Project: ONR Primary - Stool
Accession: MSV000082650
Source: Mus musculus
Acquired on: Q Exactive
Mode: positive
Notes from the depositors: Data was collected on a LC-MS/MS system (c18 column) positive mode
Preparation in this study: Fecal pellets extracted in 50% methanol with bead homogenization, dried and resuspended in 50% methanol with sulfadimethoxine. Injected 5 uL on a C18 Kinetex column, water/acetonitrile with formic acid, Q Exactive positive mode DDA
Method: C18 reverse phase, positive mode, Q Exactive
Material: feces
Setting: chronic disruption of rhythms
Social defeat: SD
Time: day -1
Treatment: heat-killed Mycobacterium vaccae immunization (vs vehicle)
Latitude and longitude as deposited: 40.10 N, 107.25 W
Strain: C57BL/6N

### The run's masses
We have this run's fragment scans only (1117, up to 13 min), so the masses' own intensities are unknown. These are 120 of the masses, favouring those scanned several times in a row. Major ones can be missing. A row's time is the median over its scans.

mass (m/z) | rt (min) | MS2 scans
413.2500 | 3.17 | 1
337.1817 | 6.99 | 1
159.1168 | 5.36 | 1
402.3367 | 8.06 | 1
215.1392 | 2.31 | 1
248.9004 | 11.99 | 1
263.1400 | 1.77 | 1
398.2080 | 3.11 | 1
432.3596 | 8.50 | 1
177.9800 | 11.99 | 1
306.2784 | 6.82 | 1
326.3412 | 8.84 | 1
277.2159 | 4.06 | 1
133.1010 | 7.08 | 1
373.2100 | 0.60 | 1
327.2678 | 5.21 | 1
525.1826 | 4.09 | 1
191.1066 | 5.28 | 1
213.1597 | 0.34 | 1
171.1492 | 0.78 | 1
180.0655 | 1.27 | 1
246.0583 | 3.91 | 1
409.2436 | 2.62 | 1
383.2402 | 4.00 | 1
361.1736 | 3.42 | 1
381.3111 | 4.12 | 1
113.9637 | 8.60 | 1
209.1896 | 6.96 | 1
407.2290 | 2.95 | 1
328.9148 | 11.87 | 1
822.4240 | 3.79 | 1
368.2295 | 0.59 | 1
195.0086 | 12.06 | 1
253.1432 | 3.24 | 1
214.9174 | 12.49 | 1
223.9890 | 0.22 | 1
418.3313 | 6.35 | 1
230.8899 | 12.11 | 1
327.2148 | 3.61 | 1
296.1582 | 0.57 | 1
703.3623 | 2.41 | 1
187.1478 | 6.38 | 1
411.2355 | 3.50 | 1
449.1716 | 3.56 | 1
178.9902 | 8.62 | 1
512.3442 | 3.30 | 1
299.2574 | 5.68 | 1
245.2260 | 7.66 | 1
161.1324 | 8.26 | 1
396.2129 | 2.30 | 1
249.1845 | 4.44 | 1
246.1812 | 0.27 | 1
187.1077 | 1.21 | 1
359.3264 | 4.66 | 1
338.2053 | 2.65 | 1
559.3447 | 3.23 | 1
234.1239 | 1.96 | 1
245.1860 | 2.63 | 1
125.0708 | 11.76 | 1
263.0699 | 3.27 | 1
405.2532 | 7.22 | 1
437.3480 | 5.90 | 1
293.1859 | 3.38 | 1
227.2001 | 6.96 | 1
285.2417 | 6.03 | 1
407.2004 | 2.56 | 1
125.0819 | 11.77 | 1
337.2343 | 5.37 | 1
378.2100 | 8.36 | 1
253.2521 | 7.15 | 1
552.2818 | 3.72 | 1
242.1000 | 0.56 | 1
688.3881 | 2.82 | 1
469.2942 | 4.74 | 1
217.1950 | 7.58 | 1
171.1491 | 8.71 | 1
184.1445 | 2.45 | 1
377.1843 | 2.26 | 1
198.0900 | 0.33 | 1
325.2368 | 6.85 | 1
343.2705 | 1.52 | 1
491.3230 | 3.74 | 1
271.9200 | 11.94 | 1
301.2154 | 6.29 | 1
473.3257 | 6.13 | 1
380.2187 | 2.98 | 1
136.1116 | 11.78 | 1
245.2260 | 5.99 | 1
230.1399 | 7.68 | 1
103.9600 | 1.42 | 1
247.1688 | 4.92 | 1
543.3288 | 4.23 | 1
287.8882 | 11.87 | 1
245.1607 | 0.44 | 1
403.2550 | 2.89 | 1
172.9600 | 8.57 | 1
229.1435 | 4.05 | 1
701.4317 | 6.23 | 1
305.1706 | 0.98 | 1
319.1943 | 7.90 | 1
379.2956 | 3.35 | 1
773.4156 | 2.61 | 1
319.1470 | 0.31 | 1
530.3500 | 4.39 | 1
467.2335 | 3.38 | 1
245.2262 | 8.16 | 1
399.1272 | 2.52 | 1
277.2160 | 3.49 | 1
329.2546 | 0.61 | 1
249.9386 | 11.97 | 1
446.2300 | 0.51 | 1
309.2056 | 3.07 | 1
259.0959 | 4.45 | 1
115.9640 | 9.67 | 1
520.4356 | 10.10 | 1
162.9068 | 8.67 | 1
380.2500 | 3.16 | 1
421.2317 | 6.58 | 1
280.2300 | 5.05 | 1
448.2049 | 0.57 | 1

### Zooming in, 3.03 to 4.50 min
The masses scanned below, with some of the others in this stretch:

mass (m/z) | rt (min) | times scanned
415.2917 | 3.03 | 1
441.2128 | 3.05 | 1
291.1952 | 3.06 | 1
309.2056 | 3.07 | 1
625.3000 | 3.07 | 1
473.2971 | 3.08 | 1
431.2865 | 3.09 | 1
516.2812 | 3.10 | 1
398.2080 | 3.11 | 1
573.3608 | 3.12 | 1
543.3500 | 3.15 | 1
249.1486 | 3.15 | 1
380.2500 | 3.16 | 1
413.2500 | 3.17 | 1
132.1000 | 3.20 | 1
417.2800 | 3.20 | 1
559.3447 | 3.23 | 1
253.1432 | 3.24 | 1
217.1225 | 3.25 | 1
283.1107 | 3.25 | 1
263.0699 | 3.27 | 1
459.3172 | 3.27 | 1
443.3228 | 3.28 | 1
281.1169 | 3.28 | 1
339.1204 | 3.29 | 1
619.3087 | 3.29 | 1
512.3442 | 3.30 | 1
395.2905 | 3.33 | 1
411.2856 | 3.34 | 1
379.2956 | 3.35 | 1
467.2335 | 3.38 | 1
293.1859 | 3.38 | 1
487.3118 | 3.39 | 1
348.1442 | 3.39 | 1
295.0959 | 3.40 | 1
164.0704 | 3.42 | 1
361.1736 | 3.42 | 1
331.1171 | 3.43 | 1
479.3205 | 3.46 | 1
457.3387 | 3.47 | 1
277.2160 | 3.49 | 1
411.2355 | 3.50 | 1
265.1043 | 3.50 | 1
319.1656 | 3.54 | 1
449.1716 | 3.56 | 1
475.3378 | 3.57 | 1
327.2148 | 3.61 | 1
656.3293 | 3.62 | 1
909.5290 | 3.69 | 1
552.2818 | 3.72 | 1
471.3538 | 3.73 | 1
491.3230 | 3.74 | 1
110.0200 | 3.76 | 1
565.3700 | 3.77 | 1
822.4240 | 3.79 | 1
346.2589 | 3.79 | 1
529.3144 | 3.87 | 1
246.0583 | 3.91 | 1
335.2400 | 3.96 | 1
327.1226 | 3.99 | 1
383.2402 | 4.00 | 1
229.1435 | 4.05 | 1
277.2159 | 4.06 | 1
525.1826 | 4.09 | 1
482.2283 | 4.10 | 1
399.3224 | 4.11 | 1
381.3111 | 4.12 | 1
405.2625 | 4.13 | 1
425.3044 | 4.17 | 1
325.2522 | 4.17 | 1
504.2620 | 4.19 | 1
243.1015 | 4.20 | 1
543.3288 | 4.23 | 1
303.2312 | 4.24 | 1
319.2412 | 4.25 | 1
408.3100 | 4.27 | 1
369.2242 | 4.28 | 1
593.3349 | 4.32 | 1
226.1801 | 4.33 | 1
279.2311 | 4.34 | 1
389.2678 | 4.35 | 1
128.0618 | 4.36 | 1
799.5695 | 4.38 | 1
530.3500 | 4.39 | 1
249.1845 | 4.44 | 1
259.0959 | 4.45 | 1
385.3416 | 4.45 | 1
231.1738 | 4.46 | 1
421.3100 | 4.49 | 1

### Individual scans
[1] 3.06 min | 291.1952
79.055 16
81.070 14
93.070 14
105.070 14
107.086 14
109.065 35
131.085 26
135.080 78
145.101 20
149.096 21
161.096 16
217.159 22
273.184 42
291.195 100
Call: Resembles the [M+H-2H2O]+ spectrum of FA 18:2;O3 (m/z 293.2111); the precursor differs by -H2. That gives C18H27O3+. Treat the relationship as a lead only.
Fragment ions:
- m/z 79.055 C6H7+
- m/z 81.070 C6H9+
- m/z 93.070 C7H9+
- m/z 105.070 C8H9+
- m/z 107.086 C8H11+
- m/z 109.065 C7H9O+
- m/z 131.085 C10H11+
- m/z 135.080 C9H11O+
- m/z 145.101 C11H13+
- m/z 149.096 C10H13O+
- m/z 161.096 C11H13O+
- m/z 273.184 C18H25O2+ loss of H2O
- m/z 291.195 C18H27O3+ (precursor)

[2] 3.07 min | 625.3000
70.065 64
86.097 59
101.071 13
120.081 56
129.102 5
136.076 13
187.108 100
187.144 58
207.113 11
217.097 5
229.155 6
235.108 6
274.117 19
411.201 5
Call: Ion C31H41N6O8+, likely [M+H]+ of C31H40N6O8; structure open. Class: Polypeptides.
Chance of each structure for C31H40N6O8 [M+H]+:
- CC(NC(=O)C1CCCN1C(=O)C(Cc1ccccc1)NC(=O)CNC(=O)C(CO)NC(=O)C(N)Cc1ccccc1)C(=O)O (in silico), p=0.21
- none of these, p=0.79
Fragment ions:
- m/z 70.065 C4H8N+
- m/z 86.097 C5H12N+
- m/z 101.071 C4H9N2O+
- m/z 120.081 C8H10N+
- m/z 129.102 C6H13N2O+
- m/z 136.076 C8H10NO+
- m/z 187.108 C8H15N2O3+
- m/z 187.144 C9H19N2O2+
- m/z 207.113 C11H15N2O2+
- m/z 217.097 C12H13N2O2+
- m/z 229.155 C11H21N2O3+
- m/z 235.108 C12H15N2O3+

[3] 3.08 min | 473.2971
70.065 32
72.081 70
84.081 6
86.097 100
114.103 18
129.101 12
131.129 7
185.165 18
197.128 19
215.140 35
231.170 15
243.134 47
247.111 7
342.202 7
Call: Ion C22H41N4O7+, likely [M+H]+ of C22H40N4O7; structure open.
Fragment ions:
- m/z 70.065 C4H8N+
- m/z 72.081 C4H10N+
- m/z 84.081 C5H10N+
- m/z 86.097 C5H12N+
- m/z 114.103 C5H12N3+
- m/z 129.101 C6H13N2O+
- m/z 131.129 C5H15N4+
- m/z 185.165 C10H21N2O+
- m/z 197.128 C10H17N2O2+
- m/z 215.140 C10H19N2O3+
- m/z 231.170 C11H23N2O3+
- m/z 243.134 C11H19N2O4+
- m/z 247.111 C18H15O+
- m/z 342.202 C16H28N3O5+

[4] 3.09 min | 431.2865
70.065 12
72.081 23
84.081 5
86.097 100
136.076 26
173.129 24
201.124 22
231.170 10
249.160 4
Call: Ion C20H39N4O6+, likely [M+H]+ of C20H38N4O6; structure open.
Fragment ions:
- m/z 70.065 C4H8N+
- m/z 72.081 C4H10N+
- m/z 84.081 C5H10N+
- m/z 86.097 C5H12N+
- m/z 136.076 C8H10NO+
- m/z 173.129 C8H17N2O2+
- m/z 201.124 C9H17N2O3+
- m/z 231.170 C11H23N2O3+

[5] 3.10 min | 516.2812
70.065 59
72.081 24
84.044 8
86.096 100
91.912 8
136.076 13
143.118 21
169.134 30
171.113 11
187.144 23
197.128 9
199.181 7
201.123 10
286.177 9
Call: Ion C26H38N5O6+, likely [M+H]+ of C26H37N5O6; structure open. Class: Carboxylic acids and derivatives. This scan alone may not settle the call.
Fragment ions:
- m/z 70.065 C4H8N+
- m/z 72.081 C4H10N+
- m/z 84.044 C4H6NO+
- m/z 86.096 C5H12N+
- m/z 136.076 C8H10NO+
- m/z 143.118 C7H15N2O+
- m/z 169.134 C9H17N2O+
- m/z 171.113 C8H15N2O2+
- m/z 187.144 C9H19N2O2+
- m/z 197.128 C10H17N2O2+
- m/z 199.181 C11H23N2O+
- m/z 201.123 C9H17N2O3+
- m/z 286.177 C13H24N3O4+

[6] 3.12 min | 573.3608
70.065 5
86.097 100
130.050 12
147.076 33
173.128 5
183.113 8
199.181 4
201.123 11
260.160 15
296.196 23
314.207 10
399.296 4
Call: Tentative composition C26H49N6O8+. This spectrum alone may not be enough to confirm it.
Chance of each structure for C26H48N6O8 [M+H]+:
- CCC(C)C(N)C(=O)NC(C(=O)NC(C)C(=O)NC(CCC(=O)O)C(=O)NC(CCCCN)C(=O)O)C(C)CC, p=0.30
- none of these, p=0.70
Fragment ions:
- m/z 70.065 C4H8N+
- m/z 86.097 C5H12N+
- m/z 130.050 C5H8NO3+
- m/z 147.076 C5H11N2O3+
- m/z 173.128 C8H17N2O2+
- m/z 183.113 C9H15N2O2+
- m/z 199.181 C11H23N2O+
- m/z 201.123 C9H17N2O3+
- m/z 260.160 C11H22N3O4+
- m/z 296.196 C15H26N3O3+
- m/z 314.207 C15H28N3O4+
- m/z 399.296 C20H39N4O4+

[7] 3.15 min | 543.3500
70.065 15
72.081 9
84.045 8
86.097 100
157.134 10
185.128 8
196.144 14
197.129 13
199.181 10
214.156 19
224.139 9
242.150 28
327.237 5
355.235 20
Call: Ion C25H47N6O7+, likely [M+H]+ of C25H46N6O7; structure open.
Fragment ions:
- m/z 70.065 C4H8N+
- m/z 72.081 C4H10N+
- m/z 84.045 C4H6NO+
- m/z 86.097 C5H12N+
- m/z 157.134 C8H17N2O+
- m/z 185.128 C9H17N2O2+
- m/z 196.144 C10H18N3O+
- m/z 197.129 C10H17N2O2+
- m/z 199.181 C11H23N2O+
- m/z 214.156 C10H20N3O2+
- m/z 224.139 C11H18N3O2+
- m/z 242.150 C11H20N3O3+

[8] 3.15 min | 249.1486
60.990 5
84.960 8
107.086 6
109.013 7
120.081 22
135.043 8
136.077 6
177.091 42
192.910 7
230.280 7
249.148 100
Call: Low-mass fragments fit 107.086 C8H11+.

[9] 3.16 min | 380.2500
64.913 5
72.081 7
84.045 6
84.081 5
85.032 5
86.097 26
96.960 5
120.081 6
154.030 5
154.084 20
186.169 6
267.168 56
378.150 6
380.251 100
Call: Ion C18H35N3NaO4+, likely [M+Na]+ of C18H35N3O4; structure open.
Chance of each structure for C18H35N3O4 [M+Na]+:
- Leu-Ile-Ile, CCC(C)C(NC(=O)C(NC(=O)C(N)CC(C)C)C(C)CC)C(=O)O, p=0.04
- Leu-Leu-Ile, CCC(C)C(NC(=O)C(CC(C)C)NC(=O)C(N)CC(C)C)C(=O)O, p=0.04
- Leu-leu-leu, CC(C)CC(N)C(=O)NC(CC(C)C)C(=O)NC(CC(C)C)C(=O)O, p=0.04
- Ile-Leu-Ile, CCC(C)C(N)C(=O)NC(CC(C)C)C(=O)NC(C(=O)O)C(C)CC, p=0.03
- none of these, p=0.85
Fragment ions:
- m/z 72.081 C4H10N+
- m/z 84.045 C4H6NO+
- m/z 84.081 C5H10N+
- m/z 86.097 C5H12N+
- m/z 120.081 C8H10N+
- m/z 154.084 C6H13NNaO2+
- m/z 267.168 C12H24N2NaO3+
- m/z 380.251 C18H35N3NaO4+ (precursor)

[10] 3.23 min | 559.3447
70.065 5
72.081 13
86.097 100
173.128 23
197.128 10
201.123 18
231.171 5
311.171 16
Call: Tentative composition C25H47N6O8+. This spectrum alone may not be enough to confirm it.
Fragment ions:
- m/z 70.065 C4H8N+
- m/z 72.081 C4H10N+
- m/z 86.097 C5H12N+
- m/z 173.128 C8H17N2O2+
- m/z 197.128 C10H17N2O2+
- m/z 201.123 C9H17N2O3+
- m/z 231.171 C11H23N2O3+

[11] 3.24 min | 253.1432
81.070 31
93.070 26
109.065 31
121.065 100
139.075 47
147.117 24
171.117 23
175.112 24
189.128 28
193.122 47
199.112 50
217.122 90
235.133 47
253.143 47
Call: The ion is C14H21O4+.
Fragment ions:
- m/z 81.070 C6H9+
- m/z 93.070 C7H9+
- m/z 109.065 C7H9O+
- m/z 121.065 C8H9O+
- m/z 139.075 C8H11O2+
- m/z 147.117 C11H15+
- m/z 171.117 C13H15+
- m/z 175.112 C12H15O+ loss of C2H6O3
- m/z 189.128 C13H17O+ loss of CH2O2 + H2O
- m/z 193.122 C12H17O2+ loss of C2H4O2
- m/z 199.112 C14H15O+ loss of 3 H2O
- m/z 217.122 C14H17O2+ loss of 2 H2O
- m/z 235.133 C14H19O3+ loss of H2O
- m/z 253.143 C14H21O4+ (precursor)

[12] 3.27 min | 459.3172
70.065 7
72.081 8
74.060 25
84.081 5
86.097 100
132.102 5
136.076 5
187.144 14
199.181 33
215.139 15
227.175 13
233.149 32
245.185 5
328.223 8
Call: Ion C22H43N4O6+, likely [M+H]+ of C22H42N4O6; structure open. Class: Polypeptides.
Fragment ions:
- m/z 70.065 C4H8N+
- m/z 72.081 C4H10N+
- m/z 74.060 C3H8NO+
- m/z 84.081 C5H10N+
- m/z 86.097 C5H12N+
- m/z 132.102 C6H14NO2+
- m/z 136.076 C8H10NO+
- m/z 187.144 C9H19N2O2+
- m/z 199.181 C11H23N2O+
- m/z 215.139 C10H19N2O3+
- m/z 227.175 C12H23N2O2+
- m/z 233.149 C10H21N2O4+
- m/z 245.185 C12H25N2O3+
- m/z 328.223 C16H30N3O4+

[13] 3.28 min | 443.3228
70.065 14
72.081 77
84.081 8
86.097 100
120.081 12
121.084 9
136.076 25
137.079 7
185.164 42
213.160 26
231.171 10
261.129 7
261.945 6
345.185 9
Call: Ion C22H43N4O5+, likely [M+H]+ of C22H42N4O5; structure open. Class: Polypeptides.
Fragment ions:
- m/z 70.065 C4H8N+
- m/z 72.081 C4H10N+
- m/z 84.081 C5H10N+
- m/z 86.097 C5H12N+
- m/z 120.081 C8H10N+
- m/z 136.076 C8H10NO+
- m/z 185.164 C10H21N2O+
- m/z 213.160 C11H21N2O2+
- m/z 231.171 C11H23N2O3+

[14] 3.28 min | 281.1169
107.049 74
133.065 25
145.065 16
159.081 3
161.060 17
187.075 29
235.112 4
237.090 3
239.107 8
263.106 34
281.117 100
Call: The ion is C18H17O3+.
Fragment ions:
- m/z 107.049 C7H7O+
- m/z 133.065 C9H9O+
- m/z 145.065 C10H9O+
- m/z 159.081 C11H11O+
- m/z 161.060 C10H9O2+
- m/z 187.075 C12H11O2+ loss of C6H6O
- m/z 235.112 C17H15O+ loss of CH2O2
- m/z 239.107 C16H15O2+ loss of C2H2O
- m/z 263.106 C18H15O2+ loss of H2O
- m/z 281.117 C18H17O3+ (precursor)

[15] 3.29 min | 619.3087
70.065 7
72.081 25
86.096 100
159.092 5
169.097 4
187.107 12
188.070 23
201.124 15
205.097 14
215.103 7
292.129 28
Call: Low-mass fragments fit 159.092 C10H11N2+, 86.096 C5H12N+, 72.081 C4H10N+, 70.065 C4H8N+.

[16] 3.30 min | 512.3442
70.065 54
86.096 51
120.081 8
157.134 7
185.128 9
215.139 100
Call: The ion is C25H46N5O6+.
Fragment ions:
- m/z 70.065 C4H8N+
- m/z 86.096 C5H12N+
- m/z 120.081 C8H10N+
- m/z 157.134 C8H17N2O+
- m/z 185.128 C9H17N2O2+
- m/z 215.139 C10H19N2O3+

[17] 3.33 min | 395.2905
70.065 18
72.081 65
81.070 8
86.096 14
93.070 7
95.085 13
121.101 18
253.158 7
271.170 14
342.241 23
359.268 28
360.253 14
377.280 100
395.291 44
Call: Ion C22H39N2O4+, likely [M+H]+ of C22H38N2O4; structure open.
Fragment ions:
- m/z 70.065 C4H8N+
- m/z 72.081 C4H10N+
- m/z 81.070 C6H9+
- m/z 86.096 C5H12N+
- m/z 93.070 C7H9+
- m/z 95.085 C7H11+
- m/z 121.101 C9H13+
- m/z 359.268 C22H35N2O2+ loss of 2 H2O
- m/z 360.253 C22H34NO3+ loss of H2O + NH3
- m/z 377.280 C22H37N2O3+ loss of H2O
- m/z 395.291 C22H39N2O4+ (precursor)

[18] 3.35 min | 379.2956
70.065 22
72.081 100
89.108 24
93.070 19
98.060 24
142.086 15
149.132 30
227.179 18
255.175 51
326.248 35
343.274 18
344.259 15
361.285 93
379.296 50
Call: Ion C22H39N2O3+, likely [M+H]+ of C22H38N2O3; structure open.
Fragment ions:
- m/z 70.065 C4H8N+
- m/z 72.081 C4H10N+
- m/z 89.108 C4H13N2+
- m/z 93.070 C7H9+
- m/z 98.060 C5H8NO+
- m/z 142.086 C7H12NO2+
- m/z 149.132 C11H17+
- m/z 326.248 C22H32NO+ loss of 2 H2O + NH3
- m/z 343.274 C22H35N2O+ loss of 2 H2O
- m/z 344.259 C22H34NO2+ loss of H2O + NH3
- m/z 361.285 C22H37N2O2+ loss of H2O
- m/z 379.296 C22H39N2O3+ (precursor)

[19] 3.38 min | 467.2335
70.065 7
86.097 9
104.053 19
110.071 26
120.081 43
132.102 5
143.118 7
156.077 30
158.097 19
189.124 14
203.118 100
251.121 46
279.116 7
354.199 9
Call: Ion C22H35N4O5S+, likely [M+H]+ of C22H34N4O5S; structure open. Class: Polypeptides.
Chance of each structure for C22H34N4O5S [M+H]+:
- CCC(C)C(NC(=O)CNC(=O)C(CCSC)NC(=O)C(N)Cc1ccccc1)C(=O)O (in silico), p=0.07
- CSCCC(NC(=O)C(N)Cc1ccccc1)C(=O)NCC(=O)NC(CC(C)C)C(=O)O (in silico), p=0.05
- none of these, p=0.88
Fragment ions:
- m/z 70.065 C4H8N+
- m/z 86.097 C5H12N+
- m/z 104.053 C4H10NS+
- m/z 110.071 C5H8N3+
- m/z 120.081 C8H10N+
- m/z 132.102 C6H14NO2+
- m/z 143.118 C7H15N2O+
- m/z 156.077 C6H10N3O2+
- m/z 158.097 C11H12N+
- m/z 189.124 C8H17N2O3+
- m/z 203.118 C12H15N2O+
- m/z 251.121 C13H19N2OS+
- m/z 279.116 C14H19N2O2S+
- m/z 354.199 C21H28N3S+

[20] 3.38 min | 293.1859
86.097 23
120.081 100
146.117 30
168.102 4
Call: Ion C16H25N2O3+, likely [M+H]+ of C16H24N2O3; structure open.
Chance of each structure for C16H24N2O3 [M+H]+:
- COC(=O)C(CC(C)C)NC(=O)C(N)Cc1ccccc1, p=0.46
- COC(=O)C(Cc1ccccc1)NC(=O)C(N)CC(C)C, p=0.07
- CCC(C)C(NC(=O)C(N)Cc1ccccc1)C(=O)OC (in silico), p=0.03
- none of these, p=0.44
Fragment ions:
- m/z 86.097 C5H12N+
- m/z 120.081 C8H10N+
- m/z 146.117 C7H16NO2+
- m/z 168.102 C9H14NO2+

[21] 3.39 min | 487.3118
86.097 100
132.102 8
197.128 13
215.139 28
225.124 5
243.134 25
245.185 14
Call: The ion is C23H43N4O7+.
Fragment ions:
- m/z 86.097 C5H12N+
- m/z 132.102 C6H14NO2+
- m/z 197.128 C10H17N2O2+
- m/z 215.139 C10H19N2O3+
- m/z 225.124 C11H17N2O3+
- m/z 243.134 C11H19N2O4+
- m/z 245.185 C12H25N2O3+

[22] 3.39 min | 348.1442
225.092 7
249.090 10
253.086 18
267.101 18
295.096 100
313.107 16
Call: The ion is C18H22NO6+.
Fragment ions:
- m/z 225.092 C15H13O2+
- m/z 249.090 C17H13O2+
- m/z 253.086 C16H13O3+
- m/z 267.101 C17H15O3+
- m/z 295.096 C18H15O4+ loss of 2 H2O + NH3
- m/z 313.107 C18H17O5+ loss of H2O + NH3

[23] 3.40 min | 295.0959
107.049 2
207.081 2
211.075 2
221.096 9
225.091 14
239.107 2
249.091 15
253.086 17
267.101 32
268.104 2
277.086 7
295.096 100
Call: The ion is C18H15O4+.
Fragment ions:
- m/z 107.049 C7H7O+
- m/z 207.081 C15H11O+ loss of C3H4O3
- m/z 211.075 C14H11O2+ loss of C4H4O2
- m/z 221.096 C16H13O+ loss of C2H2O3
- m/z 225.091 C15H13O2+ loss of C3H2O2
- m/z 239.107 C16H15O2+ loss of C2O2
- m/z 249.091 C17H13O2+ loss of CH2O2
- m/z 253.086 C16H13O3+ loss of C2H2O
- m/z 267.101 C17H15O3+ loss of CO
- m/z 277.086 C18H13O3+ loss of H2O
- m/z 295.096 C18H15O4+ (precursor)

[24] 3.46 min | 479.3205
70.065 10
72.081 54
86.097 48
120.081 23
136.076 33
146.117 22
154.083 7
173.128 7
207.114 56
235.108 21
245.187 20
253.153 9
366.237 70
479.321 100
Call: Ion C23H44N4NaO5+, likely [M+Na]+ of C23H44N4O5; structure open. This ion alone may not settle the call.
Fragment ions:
- m/z 70.065 C4H8N+
- m/z 72.081 C4H10N+
- m/z 86.097 C5H12N+
- m/z 120.081 C8H10N+
- m/z 136.076 C8H10NO+
- m/z 146.117 C7H16NO2+
- m/z 173.128 C8H17N2O2+
- m/z 253.153 C11H22N2NaO3+
- m/z 479.321 C23H44N4NaO5+ (precursor)

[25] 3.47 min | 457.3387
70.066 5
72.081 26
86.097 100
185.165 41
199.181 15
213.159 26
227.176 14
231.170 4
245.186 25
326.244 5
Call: Comes out with scan 24, and the two masses fit one molecule, C23H44N4O5, as [M+Na]+ there and [M+H]+ here. The ion is then C23H45N4O5+.
Fragment ions:
- m/z 70.066 C4H8N+
- m/z 72.081 C4H10N+
- m/z 86.097 C5H12N+
- m/z 185.165 C10H21N2O+
- m/z 199.181 C11H23N2O+
- m/z 213.159 C11H21N2O2+
- m/z 227.176 C12H23N2O2+
- m/z 231.170 C11H23N2O3+
- m/z 245.186 C12H25N2O3+
- m/z 326.244 C17H32N3O3+

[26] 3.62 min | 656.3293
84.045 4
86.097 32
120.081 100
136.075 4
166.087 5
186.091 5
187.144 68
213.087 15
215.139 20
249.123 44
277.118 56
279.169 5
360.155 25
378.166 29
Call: Ion C33H46N5O9+, likely [M+H]+ of C33H45N5O9; structure open. Class: Carboxylic acids and derivatives.
Chance of each structure for C33H45N5O9 [M+H]+:
- CCC(C)C(NC(=O)C(NC(=O)C(CCC(=O)O)NC(=O)C(N)Cc1ccccc1)C(C)O)C(=O)NC(Cc1ccccc1)C(=O)O (in silico), p=0.07
- CC(C)CC(NC(=O)C(NC(=O)C(CCC(=O)O)NC(=O)C(N)Cc1ccccc1)C(C)O)C(=O)NC(Cc1ccccc1)C(=O)O (in silico), p=0.06
- none of these, p=0.87
Fragment ions:
- m/z 84.045 C4H6NO+
- m/z 86.097 C5H12N+
- m/z 120.081 C8H10N+
- m/z 136.075 C8H10NO+
- m/z 166.087 C9H12NO2+
- m/z 186.091 C12H12NO+
- m/z 187.144 C9H19N2O2+
- m/z 213.087 C9H13N2O4+
- m/z 215.139 C10H19N2O3+
- m/z 249.123 C13H17N2O3+
- m/z 277.118 C14H17N2O4+
- m/z 360.155 C18H22N3O5+
- m/z 378.166 C18H24N3O6+

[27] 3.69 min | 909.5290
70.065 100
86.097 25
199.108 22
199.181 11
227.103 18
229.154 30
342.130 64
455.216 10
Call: Low-mass fragments fit 86.097 C5H12N+, 70.065 C4H8N+.

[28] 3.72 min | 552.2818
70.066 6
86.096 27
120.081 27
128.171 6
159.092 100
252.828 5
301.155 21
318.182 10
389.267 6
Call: Ion C29H38N5O6+, likely [M+H]+ of C29H37N5O6; structure open. Class: Polypeptides.
Fragment ions:
- m/z 70.066 C4H8N+
- m/z 86.096 C5H12N+
- m/z 120.081 C8H10N+
- m/z 159.092 C10H11N2+
- m/z 301.155 C17H21N2O3+

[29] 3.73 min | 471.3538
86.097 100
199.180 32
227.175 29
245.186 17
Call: The ion is C24H47N4O5+.
Fragment ions:
- m/z 86.097 C5H12N+
- m/z 199.180 C11H23N2O+
- m/z 227.175 C12H23N2O2+
- m/z 245.186 C12H25N2O3+

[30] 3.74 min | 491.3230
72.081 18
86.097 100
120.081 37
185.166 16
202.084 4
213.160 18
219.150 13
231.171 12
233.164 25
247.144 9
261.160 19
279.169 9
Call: Ion C26H43N4O5+, likely [M+H]+ of C26H42N4O5; structure open. Class: Polypeptides.
Fragment ions:
- m/z 72.081 C4H10N+
- m/z 86.097 C5H12N+
- m/z 120.081 C8H10N+
- m/z 185.166 C10H21N2O+
- m/z 213.160 C11H21N2O2+
- m/z 219.150 C13H19N2O+
- m/z 231.171 C11H23N2O3+
- m/z 233.164 C14H21N2O+
- m/z 247.144 C14H19N2O2+
- m/z 261.160 C15H21N2O2+
- m/z 279.169 C15H23N2O3+

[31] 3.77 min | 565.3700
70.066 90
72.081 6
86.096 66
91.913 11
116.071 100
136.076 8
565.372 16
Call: Low-mass fragments fit 136.076 C8H10NO+, 116.071 C5H10NO2+, 86.096 C5H12N+, 72.081 C4H10N+, 70.066 C4H8N+. Candidate ion formulas, none certain: C27H53N2O10+ 0.13.

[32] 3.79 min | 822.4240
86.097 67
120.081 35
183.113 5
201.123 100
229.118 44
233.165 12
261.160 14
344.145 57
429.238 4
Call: Ion C38H60N7O13+, likely [M+H]+ of C38H59N7O13; structure open.
Fragment ions:
- m/z 86.097 C5H12N+
- m/z 120.081 C8H10N+
- m/z 183.113 C9H15N2O2+
- m/z 201.123 C9H17N2O3+
- m/z 229.118 C10H17N2O4+
- m/z 233.165 C14H21N2O+
- m/z 261.160 C15H21N2O2+

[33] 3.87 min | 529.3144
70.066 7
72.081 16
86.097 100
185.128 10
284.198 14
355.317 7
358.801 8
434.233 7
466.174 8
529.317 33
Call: Low-mass fragments fit 86.097 C5H12N+, 72.081 C4H10N+, 70.066 C4H8N+.

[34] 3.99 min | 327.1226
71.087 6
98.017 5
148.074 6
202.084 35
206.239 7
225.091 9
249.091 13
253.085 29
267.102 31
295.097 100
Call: The ion is C19H19O5+.
Fragment ions:
- m/z 225.091 C15H13O2+
- m/z 249.091 C17H13O2+ loss of C2H6O3
- m/z 253.085 C16H13O3+ loss of C3H6O2
- m/z 267.102 C17H15O3+ loss of C2H4O2
- m/z 295.097 C18H15O4+ loss of CH4O

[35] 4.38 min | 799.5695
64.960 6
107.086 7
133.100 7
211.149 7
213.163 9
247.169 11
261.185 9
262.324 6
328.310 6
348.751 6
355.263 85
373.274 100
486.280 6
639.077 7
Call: Low-mass fragments fit 107.086 C8H11+.

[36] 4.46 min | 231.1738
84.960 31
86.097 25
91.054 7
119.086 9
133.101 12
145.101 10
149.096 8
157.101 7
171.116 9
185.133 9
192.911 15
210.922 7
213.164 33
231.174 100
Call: Mass differences fit H2O to 213.164, C2H6O to 185.133. Low-mass fragments fit 157.101 C12H13+, 149.096 C10H13O+, 145.101 C11H13+, 133.101 C10H13+, 119.086 C9H11+, 91.054 C7H7+.

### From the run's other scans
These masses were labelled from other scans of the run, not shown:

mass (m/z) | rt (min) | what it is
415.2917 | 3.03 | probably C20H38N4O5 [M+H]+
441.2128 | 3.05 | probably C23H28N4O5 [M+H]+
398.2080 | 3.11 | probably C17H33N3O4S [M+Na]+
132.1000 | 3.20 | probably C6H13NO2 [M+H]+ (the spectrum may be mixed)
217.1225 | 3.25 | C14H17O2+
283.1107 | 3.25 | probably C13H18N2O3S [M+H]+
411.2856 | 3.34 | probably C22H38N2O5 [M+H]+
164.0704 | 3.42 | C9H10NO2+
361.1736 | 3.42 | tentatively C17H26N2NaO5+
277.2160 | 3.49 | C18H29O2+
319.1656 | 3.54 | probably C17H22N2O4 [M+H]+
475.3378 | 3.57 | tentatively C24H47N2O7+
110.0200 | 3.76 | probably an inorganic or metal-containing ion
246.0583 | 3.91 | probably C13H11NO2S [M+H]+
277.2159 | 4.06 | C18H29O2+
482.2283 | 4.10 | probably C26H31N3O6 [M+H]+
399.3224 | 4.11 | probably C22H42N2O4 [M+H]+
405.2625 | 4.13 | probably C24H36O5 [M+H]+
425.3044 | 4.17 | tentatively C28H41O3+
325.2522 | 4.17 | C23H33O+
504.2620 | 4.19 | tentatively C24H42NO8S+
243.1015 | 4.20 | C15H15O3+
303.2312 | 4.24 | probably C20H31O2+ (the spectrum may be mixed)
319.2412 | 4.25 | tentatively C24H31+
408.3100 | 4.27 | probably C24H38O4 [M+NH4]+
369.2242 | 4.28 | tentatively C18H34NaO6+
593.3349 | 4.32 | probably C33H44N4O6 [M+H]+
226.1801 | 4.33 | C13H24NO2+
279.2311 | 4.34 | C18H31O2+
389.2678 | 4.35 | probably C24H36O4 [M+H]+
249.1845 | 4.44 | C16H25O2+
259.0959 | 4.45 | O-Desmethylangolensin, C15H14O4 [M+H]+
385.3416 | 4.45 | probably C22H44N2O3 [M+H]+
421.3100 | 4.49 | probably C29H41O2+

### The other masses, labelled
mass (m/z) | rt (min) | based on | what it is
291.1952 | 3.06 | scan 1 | C18H27O3+
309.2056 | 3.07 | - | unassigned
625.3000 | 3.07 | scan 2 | probably C31H40N6O8 [M+H]+
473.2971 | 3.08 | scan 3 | probably C22H40N4O7 [M+H]+
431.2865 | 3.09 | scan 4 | probably C20H38N4O6 [M+H]+
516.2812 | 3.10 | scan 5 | probably C26H37N5O6 [M+H]+
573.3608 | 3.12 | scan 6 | tentatively C26H49N6O8+
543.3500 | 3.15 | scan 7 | probably C25H46N6O7 [M+H]+
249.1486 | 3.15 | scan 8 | unassigned
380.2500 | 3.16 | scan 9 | probably C18H35N3O4 [M+Na]+
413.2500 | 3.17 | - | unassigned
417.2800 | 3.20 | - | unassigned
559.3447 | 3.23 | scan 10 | tentatively C25H47N6O8+
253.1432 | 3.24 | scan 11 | C14H21O4+
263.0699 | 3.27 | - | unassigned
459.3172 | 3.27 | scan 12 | probably C22H42N4O6 [M+H]+
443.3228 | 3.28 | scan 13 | probably C22H42N4O5 [M+H]+
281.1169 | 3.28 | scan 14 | C18H17O3+
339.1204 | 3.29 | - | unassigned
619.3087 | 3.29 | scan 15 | unassigned
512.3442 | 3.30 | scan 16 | C25H46N5O6+
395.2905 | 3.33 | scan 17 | probably C22H38N2O4 [M+H]+
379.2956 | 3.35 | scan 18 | probably C22H38N2O3 [M+H]+
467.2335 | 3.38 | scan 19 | probably C22H34N4O5S [M+H]+
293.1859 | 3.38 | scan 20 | probably C16H24N2O3 [M+H]+
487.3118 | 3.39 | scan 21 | C23H43N4O7+
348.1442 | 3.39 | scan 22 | C18H22NO6+
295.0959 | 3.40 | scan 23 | C18H15O4+
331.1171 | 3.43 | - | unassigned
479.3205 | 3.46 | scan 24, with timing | probably [M+Na]+ of the molecule that gives 457.3387 (C23H44N4O5)
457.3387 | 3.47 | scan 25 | probably C23H44N4O5 [M+H]+
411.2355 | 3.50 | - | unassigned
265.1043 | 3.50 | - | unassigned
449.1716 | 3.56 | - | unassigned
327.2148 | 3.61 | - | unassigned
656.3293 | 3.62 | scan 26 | probably C33H45N5O9 [M+H]+
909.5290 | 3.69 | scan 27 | unassigned
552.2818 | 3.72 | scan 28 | probably C29H37N5O6 [M+H]+
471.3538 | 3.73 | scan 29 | C24H47N4O5+
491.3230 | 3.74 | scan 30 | probably C26H42N4O5 [M+H]+
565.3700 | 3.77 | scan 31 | unassigned
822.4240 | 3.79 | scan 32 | probably C38H59N7O13 [M+H]+
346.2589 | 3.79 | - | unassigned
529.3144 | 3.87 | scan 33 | unassigned
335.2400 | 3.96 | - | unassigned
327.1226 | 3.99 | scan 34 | C19H19O5+
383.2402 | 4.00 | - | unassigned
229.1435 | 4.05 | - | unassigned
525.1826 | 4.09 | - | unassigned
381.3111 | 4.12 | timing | probably [M+H-H2O]+ of the molecule that gives 399.3224 (C22H42N2O4)
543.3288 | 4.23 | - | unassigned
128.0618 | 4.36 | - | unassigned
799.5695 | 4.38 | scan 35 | unassigned
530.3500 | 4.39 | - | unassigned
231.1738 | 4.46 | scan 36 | unassigned

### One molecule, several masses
- At 3.47 min, 2 masses probably come from one molecule, C23H44N4O5: 457.3387 [M+H]+ and 479.3205 [M+Na]+.
- At 4.11 min, 2 masses probably come from one molecule, C22H42N2O4: 399.3224 [M+H]+ and 381.3111 [M+H-H2O]+.